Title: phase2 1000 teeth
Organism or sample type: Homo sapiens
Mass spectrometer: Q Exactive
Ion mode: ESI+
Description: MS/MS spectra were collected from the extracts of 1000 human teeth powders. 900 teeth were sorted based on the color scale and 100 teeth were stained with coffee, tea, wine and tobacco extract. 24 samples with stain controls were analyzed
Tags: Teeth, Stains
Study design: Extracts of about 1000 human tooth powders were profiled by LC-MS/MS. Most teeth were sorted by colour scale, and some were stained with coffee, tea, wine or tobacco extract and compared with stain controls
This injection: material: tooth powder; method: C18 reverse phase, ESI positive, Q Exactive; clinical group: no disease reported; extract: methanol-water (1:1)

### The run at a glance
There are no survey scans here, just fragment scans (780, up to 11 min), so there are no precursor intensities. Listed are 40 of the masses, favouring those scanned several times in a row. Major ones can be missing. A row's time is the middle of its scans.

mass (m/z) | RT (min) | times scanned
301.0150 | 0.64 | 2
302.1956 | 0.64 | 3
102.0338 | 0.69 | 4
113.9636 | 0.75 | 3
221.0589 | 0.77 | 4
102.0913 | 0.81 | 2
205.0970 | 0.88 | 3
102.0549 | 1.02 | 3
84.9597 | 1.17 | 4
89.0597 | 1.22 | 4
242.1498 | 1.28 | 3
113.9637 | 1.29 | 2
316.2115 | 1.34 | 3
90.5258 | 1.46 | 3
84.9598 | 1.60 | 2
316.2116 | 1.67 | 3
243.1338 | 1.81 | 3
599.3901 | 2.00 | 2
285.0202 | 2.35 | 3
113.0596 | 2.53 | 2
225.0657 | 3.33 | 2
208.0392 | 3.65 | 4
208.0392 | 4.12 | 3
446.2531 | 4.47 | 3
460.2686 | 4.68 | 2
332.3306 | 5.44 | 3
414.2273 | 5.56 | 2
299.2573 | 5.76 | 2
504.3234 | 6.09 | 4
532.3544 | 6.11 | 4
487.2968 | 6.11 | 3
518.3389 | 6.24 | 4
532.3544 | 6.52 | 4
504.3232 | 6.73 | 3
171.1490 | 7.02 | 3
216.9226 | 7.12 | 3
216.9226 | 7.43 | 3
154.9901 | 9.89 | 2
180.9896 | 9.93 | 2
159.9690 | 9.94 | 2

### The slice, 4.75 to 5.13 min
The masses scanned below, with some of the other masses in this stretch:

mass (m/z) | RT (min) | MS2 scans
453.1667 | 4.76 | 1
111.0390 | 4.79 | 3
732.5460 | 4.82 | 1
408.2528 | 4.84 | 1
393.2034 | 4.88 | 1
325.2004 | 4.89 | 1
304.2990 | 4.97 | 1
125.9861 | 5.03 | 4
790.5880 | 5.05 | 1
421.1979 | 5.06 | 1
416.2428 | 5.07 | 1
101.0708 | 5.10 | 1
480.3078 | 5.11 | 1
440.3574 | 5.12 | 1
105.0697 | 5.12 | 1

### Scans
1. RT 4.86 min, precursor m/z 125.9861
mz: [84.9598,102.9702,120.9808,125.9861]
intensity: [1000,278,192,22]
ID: Reads as calcium adduct ion (CaC3H4NO2+). Confidence 0.65.

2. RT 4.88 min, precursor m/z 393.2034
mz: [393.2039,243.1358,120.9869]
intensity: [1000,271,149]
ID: Tentative composition C21H25N6O2+. A better scan would help confirm this. Confidence 0.86.
Fragment ions:
393.2039: precursor
243.1358: C12H15N6+

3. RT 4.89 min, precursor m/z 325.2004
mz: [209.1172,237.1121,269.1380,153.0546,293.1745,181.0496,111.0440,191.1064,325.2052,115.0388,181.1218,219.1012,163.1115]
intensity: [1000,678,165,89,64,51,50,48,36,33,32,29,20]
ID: Ion C18H29O5+, likely [M+H]+ of C18H28O5; structure open. Confidence 0.84.
Fragment ions:
293.1745: C17H25O4+ (CH4O lost)
269.1380: C14H21O5+ (C4H8 lost)
237.1121: C13H17O4+ (C5H12O lost)
209.1172: C12H17O3+
191.1064: C12H15O2+
181.0496: C9H9O4+
153.0546: C8H9O3+
111.0440: C6H7O2+

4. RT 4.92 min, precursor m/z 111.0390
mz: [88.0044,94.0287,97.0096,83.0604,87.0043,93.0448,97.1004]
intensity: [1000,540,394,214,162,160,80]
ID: Unknown.

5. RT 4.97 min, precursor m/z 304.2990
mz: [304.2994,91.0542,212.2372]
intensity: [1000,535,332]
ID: Benzododecinium, CCCCCCCCCCCC[N+](C)(C)Cc1ccccc1 or a close isomer (C21H38N, [M]+). Confidence 0.97.
Fragment ions:
304.2994: precursor
212.2372: C14H30N+ (C7H8 lost)
91.0542: C7H7+

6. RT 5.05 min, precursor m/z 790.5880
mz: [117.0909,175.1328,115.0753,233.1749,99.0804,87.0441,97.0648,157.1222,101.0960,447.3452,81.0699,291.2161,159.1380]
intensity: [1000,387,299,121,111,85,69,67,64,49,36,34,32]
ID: Likely CC(O)COC(C)COC(C)COC(C)COC(C)COC(C)COC(C)COC(C)COC(C)COC(C)COC(C)COC(C)COC(C)CO (C39H80O14, [M+NH4]+). Confidence 0.76.
Fragment ions:
233.1749: C12H25O4+
175.1328: C9H19O3+
157.1222: C9H17O2+
117.0909: C6H13O2+
115.0753: C6H11O2+
101.0960: C6H13O+
99.0804: C6H11O+
97.0648: C6H9O+
87.0441: C4H7O2+
Ranked candidates for C39H80O14 [M+NH4]+:
CC(O)COC(C)COC(C)COC(C)COC(C)COC(C)COC(C)COC(C)COC(C)COC(C)COC(C)COC(C)COC(C)CO 76%
other 24%

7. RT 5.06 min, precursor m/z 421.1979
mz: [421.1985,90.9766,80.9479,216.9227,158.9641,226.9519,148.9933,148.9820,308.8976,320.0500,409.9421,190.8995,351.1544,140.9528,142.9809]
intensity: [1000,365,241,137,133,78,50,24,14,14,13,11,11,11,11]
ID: Ion formula C24H30NaO5+; adduct and structure open. Another ion of the same compound would help confirm this.

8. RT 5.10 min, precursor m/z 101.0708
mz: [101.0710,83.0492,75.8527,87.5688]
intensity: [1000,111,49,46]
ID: Tentative composition C4H9N2O+. A better scan would help confirm this.

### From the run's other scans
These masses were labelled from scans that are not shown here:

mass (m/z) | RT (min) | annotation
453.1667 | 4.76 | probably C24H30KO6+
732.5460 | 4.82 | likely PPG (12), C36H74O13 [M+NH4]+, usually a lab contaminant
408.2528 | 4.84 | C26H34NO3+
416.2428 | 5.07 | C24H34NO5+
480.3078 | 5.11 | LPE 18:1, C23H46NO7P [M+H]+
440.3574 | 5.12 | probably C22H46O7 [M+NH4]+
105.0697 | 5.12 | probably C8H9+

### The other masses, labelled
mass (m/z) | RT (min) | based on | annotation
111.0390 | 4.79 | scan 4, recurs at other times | unknown (perhaps background, or a peak's tail)
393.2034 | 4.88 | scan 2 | tentatively C21H25N6O2+
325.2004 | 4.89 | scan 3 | probably C18H28O5 [M+H]+
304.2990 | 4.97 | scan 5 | Benzododecinium or an isomer, C21H38N [M]+, usually a lab contaminant
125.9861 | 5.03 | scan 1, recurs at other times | probably a calcium adduct ion (perhaps background, or a peak's tail)
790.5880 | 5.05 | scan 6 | likely CC(O)COC(C)COC(C)COC(C)COC(C)COC(C)COC(C)COC(C)COC(C)COC(C)COC(C)COC(C)COC(C)CO, C39H80O14 [M+NH4]+, usually a lab contaminant
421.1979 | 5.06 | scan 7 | probably C24H30NaO5+
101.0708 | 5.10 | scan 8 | tentatively C4H9N2O+